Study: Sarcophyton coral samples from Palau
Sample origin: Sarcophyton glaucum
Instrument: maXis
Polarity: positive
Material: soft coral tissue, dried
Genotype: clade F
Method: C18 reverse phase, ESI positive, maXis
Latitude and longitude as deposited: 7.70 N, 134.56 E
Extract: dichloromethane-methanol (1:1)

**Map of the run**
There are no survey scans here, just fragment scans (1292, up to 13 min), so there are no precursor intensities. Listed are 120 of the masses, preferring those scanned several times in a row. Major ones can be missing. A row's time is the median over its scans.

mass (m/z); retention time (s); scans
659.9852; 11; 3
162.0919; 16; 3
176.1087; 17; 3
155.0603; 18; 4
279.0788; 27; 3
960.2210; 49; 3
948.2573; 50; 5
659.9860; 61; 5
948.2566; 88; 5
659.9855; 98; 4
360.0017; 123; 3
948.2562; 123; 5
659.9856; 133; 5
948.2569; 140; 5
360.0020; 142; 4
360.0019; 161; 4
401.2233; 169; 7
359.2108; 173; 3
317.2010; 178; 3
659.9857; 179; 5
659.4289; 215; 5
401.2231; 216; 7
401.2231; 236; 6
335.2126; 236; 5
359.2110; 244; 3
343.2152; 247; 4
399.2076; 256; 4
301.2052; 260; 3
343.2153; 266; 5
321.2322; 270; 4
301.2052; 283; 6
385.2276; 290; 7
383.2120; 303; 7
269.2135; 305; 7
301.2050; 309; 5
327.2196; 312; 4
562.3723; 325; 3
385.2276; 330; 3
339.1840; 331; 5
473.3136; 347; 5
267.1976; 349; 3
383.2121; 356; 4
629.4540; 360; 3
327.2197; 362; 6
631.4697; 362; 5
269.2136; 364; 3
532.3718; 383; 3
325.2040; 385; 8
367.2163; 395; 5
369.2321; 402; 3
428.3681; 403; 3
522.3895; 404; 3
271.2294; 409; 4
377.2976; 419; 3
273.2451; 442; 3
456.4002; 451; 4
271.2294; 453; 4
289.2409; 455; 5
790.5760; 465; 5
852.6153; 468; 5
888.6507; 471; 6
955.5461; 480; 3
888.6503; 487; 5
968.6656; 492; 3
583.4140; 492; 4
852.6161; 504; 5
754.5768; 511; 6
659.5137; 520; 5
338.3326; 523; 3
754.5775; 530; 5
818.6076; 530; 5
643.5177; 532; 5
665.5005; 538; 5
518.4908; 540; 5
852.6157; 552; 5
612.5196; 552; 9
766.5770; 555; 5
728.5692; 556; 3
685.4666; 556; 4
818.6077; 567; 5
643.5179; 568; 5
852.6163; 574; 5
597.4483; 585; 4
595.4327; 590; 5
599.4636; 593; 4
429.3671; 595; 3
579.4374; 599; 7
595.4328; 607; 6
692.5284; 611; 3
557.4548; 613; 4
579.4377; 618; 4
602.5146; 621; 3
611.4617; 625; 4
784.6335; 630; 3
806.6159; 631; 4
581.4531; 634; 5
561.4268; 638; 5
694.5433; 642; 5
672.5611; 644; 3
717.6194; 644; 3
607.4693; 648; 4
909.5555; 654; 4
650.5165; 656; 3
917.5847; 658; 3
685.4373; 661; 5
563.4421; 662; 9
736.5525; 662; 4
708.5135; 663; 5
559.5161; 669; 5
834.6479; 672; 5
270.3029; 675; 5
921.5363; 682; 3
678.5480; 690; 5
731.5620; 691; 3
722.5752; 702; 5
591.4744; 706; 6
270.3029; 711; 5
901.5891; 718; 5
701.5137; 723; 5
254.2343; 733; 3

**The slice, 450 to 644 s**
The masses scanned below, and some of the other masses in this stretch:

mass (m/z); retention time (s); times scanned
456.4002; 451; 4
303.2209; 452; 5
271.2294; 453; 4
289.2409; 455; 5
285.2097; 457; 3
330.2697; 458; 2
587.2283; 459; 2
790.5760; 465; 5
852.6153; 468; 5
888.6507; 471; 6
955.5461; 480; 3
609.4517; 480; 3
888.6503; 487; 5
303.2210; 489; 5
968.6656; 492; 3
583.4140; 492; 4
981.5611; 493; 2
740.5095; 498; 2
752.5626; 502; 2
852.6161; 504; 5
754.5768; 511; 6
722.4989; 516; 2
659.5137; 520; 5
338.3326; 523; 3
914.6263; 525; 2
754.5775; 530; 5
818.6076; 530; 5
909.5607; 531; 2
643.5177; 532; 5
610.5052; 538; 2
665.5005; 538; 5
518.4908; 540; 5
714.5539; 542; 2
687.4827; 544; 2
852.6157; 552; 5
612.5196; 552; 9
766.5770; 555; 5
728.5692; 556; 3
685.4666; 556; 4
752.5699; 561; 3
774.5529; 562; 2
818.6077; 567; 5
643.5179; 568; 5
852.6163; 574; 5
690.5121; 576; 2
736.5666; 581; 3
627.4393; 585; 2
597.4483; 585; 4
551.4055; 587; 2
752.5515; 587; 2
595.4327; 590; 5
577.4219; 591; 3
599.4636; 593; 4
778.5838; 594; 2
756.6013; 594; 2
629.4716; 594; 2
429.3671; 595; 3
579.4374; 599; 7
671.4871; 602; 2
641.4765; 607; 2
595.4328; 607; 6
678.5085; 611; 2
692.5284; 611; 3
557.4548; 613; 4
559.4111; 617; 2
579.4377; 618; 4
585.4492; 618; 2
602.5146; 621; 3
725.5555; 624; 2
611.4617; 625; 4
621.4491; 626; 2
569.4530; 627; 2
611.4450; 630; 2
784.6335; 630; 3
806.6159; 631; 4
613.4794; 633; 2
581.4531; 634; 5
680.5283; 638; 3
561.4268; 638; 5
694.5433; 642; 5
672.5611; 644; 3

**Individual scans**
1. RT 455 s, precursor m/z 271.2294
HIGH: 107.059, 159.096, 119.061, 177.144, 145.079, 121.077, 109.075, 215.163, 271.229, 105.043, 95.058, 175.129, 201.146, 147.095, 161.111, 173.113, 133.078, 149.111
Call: Formula: undetermined. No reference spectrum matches.

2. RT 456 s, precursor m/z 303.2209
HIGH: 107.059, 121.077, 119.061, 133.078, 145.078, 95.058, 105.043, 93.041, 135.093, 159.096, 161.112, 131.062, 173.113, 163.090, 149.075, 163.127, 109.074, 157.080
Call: Formula: undetermined. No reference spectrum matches.

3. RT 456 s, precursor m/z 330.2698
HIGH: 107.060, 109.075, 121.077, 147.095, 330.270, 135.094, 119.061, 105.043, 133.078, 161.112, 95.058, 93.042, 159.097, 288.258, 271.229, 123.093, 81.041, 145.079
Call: Precursor loses C2H2O to 288.258. Small ions: 119.061 C7H7N2+. Formula: undetermined. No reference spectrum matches.

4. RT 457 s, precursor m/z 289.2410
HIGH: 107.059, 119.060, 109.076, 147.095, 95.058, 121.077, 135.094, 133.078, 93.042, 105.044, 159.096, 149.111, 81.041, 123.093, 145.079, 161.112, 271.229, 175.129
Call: Small ions: 121.077 C7H9N2+. Formula: undetermined. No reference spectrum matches.

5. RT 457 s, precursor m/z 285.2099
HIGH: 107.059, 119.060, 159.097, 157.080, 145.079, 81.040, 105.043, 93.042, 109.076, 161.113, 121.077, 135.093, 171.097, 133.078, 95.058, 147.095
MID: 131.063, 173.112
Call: Small ions: 109.076 C6H9N2+. Formula: undetermined. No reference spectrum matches.

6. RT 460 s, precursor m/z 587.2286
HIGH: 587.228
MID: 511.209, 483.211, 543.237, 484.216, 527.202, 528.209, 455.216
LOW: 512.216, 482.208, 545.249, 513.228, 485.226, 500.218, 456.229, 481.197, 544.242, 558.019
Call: Precursor loses CO2 to 543.237, C2H2O3 to 513.228. Formula: undetermined. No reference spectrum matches.

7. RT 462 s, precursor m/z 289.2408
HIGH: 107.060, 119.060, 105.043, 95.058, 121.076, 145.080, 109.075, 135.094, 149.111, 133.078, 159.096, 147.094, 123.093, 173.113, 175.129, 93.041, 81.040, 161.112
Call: Formula: undetermined. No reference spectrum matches.

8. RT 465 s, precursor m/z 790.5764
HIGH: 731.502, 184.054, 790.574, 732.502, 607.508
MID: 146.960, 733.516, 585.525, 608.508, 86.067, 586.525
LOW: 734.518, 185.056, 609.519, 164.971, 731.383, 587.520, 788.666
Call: Best ion formula, uncertain: C46H81NO7P+. This spectrum alone may not be enough to confirm it. Estimated probability 0.52.
Peak assignments:
- 790.574: C46H81NO7P+ precursor
- 733.516: C43H74O7P+ (loss of C3H7N)
- 731.502: C43H72O7P+ (loss of C3H9N)
- 585.525: C39H69O3+

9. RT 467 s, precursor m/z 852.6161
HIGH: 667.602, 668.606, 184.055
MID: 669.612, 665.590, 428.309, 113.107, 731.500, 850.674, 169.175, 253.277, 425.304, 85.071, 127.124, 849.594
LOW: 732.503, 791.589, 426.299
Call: Best ion formula, uncertain: C48H87NO9P+.

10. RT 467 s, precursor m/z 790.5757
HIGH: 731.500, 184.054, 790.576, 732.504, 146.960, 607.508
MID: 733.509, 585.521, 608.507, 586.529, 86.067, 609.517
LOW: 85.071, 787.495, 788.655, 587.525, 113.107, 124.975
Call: Best ion formula, uncertain: C46H81NO7P+. This spectrum alone may not be enough to confirm it.

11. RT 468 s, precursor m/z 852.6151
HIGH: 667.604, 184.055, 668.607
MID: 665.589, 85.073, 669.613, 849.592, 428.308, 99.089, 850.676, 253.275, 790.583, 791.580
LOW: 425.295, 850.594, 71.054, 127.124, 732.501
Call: Best ion formula, uncertain: C48H87NO9P+.

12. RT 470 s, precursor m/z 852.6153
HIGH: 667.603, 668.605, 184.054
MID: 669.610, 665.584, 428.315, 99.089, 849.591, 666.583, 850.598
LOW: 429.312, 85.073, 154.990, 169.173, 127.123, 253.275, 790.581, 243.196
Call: Best ion formula, uncertain: C48H87NO9P+.

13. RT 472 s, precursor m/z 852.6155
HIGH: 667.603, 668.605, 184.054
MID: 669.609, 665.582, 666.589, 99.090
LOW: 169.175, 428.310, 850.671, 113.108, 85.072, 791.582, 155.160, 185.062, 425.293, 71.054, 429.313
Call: Best ion formula, uncertain: C48H87NO9P+.

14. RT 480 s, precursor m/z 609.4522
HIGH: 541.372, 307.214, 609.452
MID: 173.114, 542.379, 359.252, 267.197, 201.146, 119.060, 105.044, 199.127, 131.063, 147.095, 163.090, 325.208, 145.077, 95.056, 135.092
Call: Small ions: 135.092 C8H11N2+, 119.060 C7H7N2+, 105.044 C6H5N2+. Formula: undetermined. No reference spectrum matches.

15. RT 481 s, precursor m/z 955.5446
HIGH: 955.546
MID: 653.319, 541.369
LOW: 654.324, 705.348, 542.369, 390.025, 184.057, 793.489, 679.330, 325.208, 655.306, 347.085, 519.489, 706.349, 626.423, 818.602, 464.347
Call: Precursor loses C6H10O5 to 793.489. Formula: undetermined. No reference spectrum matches.

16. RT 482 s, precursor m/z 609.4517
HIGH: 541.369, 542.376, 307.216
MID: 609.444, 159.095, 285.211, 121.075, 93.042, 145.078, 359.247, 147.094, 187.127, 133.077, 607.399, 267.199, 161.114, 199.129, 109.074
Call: Small ions: 133.077 C8H9N2+. Formula: undetermined. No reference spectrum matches.

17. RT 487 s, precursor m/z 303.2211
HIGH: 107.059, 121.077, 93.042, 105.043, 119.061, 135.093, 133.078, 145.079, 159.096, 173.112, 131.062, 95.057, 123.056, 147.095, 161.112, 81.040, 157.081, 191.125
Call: Formula: undetermined. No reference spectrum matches.

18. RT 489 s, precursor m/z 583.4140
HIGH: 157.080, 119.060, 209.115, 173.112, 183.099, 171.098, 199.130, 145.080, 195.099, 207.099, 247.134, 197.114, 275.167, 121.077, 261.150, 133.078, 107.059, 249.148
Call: Small ions: 119.060 C7H7N2+. Formula: undetermined. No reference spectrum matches.

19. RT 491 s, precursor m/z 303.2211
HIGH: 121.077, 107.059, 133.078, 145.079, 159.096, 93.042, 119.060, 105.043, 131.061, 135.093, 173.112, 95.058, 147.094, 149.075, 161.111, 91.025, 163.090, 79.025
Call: Formula: undetermined. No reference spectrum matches.

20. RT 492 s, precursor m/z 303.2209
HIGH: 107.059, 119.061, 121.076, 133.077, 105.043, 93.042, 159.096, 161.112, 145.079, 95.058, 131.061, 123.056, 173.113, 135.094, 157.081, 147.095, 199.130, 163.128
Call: Formula: undetermined. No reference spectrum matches.

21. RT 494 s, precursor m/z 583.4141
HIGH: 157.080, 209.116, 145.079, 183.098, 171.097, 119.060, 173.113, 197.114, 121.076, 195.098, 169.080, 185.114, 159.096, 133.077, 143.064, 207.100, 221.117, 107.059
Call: Small ions: 121.076 C7H9N2+, 119.060 C7H7N2+. Formula: undetermined. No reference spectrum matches.

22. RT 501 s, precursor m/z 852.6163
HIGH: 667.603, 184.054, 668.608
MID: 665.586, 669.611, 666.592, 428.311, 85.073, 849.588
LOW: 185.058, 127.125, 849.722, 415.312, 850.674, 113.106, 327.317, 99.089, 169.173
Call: Best ion formula, uncertain: C48H87NO9P+. Estimated probability 0.52.
Peak assignments:
- 667.603: C45H79O3+ (loss of C3H8NO6P)

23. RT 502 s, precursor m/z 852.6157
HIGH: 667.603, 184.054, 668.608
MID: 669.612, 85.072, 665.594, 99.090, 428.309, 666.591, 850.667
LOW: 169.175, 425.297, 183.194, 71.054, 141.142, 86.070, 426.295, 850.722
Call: Best ion formula, uncertain: C48H87NO9P+. Estimated probability 0.52.
Peak assignments:
- 667.603: C45H79O3+ (loss of C3H8NO6P)

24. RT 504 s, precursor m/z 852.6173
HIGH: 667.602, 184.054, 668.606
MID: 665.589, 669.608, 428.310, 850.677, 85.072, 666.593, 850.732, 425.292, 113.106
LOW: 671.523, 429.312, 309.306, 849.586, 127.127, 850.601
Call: Best ion formula, uncertain: C48H87NO9P+.

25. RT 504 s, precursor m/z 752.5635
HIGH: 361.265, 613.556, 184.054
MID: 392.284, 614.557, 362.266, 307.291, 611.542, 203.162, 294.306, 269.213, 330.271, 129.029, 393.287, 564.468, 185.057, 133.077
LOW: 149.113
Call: Best ion formula, uncertain: C43H79NO7P+. A better scan would help confirm this. Estimated probability 0.54.
Peak assignments:
- 613.556: C41H73O3+ (loss of C2H6NO4P)
- 611.542: C41H71O3+ (loss of C2H8NO4P)

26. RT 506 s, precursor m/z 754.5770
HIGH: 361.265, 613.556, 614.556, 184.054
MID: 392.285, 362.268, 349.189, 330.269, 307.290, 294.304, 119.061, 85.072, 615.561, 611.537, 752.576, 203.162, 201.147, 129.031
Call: Best ion formula, uncertain: C43H81NO7P+. Estimated probability 0.52.
Peak assignments:
- 613.556: C41H73O3+ (loss of C2H8NO4P)
- 129.031: C2H10O4P+

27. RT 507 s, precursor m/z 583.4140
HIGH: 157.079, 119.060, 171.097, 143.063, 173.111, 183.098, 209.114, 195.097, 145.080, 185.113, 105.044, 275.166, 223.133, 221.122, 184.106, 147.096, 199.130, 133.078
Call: Small ions: 119.060 C7H7N2+, 105.044 C6H5N2+. Formula: undetermined. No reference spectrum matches.

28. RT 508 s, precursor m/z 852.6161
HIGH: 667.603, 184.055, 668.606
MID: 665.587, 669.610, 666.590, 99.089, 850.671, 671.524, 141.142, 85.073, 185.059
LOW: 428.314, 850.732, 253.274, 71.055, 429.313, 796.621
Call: Best ion formula, uncertain: C48H87NO9P+.

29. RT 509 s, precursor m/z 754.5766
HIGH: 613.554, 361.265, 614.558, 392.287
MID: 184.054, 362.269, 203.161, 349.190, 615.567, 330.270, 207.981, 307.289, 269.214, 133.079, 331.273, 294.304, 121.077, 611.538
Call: Best ion formula, uncertain: C43H81NO7P+.

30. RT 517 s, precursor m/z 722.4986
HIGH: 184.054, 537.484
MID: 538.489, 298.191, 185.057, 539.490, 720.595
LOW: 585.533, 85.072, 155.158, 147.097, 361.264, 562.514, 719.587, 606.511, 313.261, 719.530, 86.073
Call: Best ion formula, uncertain: C37H73NO10P+. A better scan would help confirm this. Much of the strong signal is not assigned to this ion.

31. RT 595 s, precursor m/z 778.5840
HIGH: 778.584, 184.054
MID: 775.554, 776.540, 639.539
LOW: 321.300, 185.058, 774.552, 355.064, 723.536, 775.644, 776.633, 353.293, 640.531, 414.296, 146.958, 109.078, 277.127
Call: Best ion formula, uncertain: C43H81NNaO9+. Another ion of the same compound would help confirm this.

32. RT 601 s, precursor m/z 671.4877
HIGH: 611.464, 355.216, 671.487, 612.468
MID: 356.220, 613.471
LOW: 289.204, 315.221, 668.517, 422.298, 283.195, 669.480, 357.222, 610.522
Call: Tentatively Uvaricin, CCCCCCCCCCC(OC(C)=O)C1CCC(C2CCC(C(O)CCCCCCCCCCCCC3=CC(C)OC3=O)O2)O1 or a related isomer (C39H68O7, [M+Na]+).

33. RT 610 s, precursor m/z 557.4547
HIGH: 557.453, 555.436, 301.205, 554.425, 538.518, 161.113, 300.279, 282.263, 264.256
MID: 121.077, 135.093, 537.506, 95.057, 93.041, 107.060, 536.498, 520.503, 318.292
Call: Small ions: 121.077 C7H9N2+. Formula: undetermined. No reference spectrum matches.

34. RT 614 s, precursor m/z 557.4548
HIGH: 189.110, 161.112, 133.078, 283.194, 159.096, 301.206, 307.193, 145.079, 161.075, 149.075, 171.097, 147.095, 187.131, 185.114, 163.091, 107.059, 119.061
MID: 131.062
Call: Small ions: 119.061 C7H7N2+. Formula: undetermined. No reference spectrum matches.

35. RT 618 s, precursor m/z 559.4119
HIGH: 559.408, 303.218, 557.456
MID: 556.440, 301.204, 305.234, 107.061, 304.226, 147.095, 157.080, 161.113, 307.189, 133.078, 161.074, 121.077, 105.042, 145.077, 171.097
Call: Small ions: 107.061 C6H7N2+. Formula: undetermined. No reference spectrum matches.

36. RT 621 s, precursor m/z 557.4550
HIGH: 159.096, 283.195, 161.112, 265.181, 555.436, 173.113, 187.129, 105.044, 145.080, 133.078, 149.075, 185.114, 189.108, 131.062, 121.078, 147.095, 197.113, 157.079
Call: Formula: undetermined. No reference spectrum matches.

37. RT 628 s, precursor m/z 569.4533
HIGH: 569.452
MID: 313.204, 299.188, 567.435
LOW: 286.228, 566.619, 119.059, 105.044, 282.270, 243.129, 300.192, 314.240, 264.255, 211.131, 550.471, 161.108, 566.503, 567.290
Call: Small ions: 161.108 C10H13N2+. Formula: undetermined. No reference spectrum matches.

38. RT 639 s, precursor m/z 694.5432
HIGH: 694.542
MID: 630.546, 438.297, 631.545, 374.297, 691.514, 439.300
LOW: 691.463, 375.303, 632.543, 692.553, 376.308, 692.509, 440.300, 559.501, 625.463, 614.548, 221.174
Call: Likely inorganic or metal-containing ion. A better scan would help confirm this. Estimated probability 0.78.

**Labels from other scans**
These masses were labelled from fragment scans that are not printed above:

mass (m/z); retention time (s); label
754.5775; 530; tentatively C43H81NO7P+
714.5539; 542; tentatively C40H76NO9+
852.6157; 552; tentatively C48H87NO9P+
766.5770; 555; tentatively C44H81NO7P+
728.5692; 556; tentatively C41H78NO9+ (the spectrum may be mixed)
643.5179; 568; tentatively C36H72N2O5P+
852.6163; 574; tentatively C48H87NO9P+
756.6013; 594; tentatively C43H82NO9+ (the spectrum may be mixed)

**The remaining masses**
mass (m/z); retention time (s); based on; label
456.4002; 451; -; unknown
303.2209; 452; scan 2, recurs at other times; unknown (perhaps background, or a peak's tail)
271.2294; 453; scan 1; unknown
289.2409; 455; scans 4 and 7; unknown
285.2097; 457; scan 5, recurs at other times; unknown (perhaps background, or a peak's tail)
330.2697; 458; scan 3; unknown
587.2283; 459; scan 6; unknown
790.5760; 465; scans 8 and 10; tentatively C46H81NO7P+
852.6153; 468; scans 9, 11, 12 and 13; tentatively C48H87NO9P+
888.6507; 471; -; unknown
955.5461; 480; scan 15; unknown
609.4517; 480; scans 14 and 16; unknown
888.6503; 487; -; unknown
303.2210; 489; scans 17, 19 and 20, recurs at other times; unknown (perhaps background, or a peak's tail)
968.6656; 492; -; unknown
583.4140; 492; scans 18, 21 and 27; unknown
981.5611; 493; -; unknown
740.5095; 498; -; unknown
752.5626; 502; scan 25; tentatively C43H79NO7P+
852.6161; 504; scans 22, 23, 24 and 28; tentatively C48H87NO9P+
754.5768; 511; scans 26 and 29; tentatively C43H81NO7P+
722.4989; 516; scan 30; tentatively C37H73NO10P+ (the spectrum may be mixed)
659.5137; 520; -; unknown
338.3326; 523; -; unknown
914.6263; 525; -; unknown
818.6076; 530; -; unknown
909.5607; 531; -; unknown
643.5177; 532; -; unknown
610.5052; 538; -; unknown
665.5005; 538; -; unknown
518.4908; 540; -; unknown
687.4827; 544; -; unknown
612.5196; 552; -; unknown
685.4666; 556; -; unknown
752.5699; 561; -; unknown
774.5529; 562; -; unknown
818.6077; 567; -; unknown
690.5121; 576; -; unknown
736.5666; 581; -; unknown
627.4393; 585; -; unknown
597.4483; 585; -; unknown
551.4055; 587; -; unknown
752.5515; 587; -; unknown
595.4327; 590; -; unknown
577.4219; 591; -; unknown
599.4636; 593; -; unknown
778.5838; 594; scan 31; tentatively C43H81NNaO9+
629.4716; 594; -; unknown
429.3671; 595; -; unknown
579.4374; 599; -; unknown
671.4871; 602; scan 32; tentatively Uvaricin or an isomer, C39H68O7 [M+Na]+
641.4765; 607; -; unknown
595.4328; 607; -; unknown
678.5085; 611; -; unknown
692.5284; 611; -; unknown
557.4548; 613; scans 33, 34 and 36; unknown
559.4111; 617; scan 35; unknown
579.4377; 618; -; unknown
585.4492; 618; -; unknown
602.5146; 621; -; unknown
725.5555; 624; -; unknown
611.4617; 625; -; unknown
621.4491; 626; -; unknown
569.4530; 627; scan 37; unknown
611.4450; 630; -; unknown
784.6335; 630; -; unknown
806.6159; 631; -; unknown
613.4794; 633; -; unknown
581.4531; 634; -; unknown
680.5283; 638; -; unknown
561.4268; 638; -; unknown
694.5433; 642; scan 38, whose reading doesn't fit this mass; unknown
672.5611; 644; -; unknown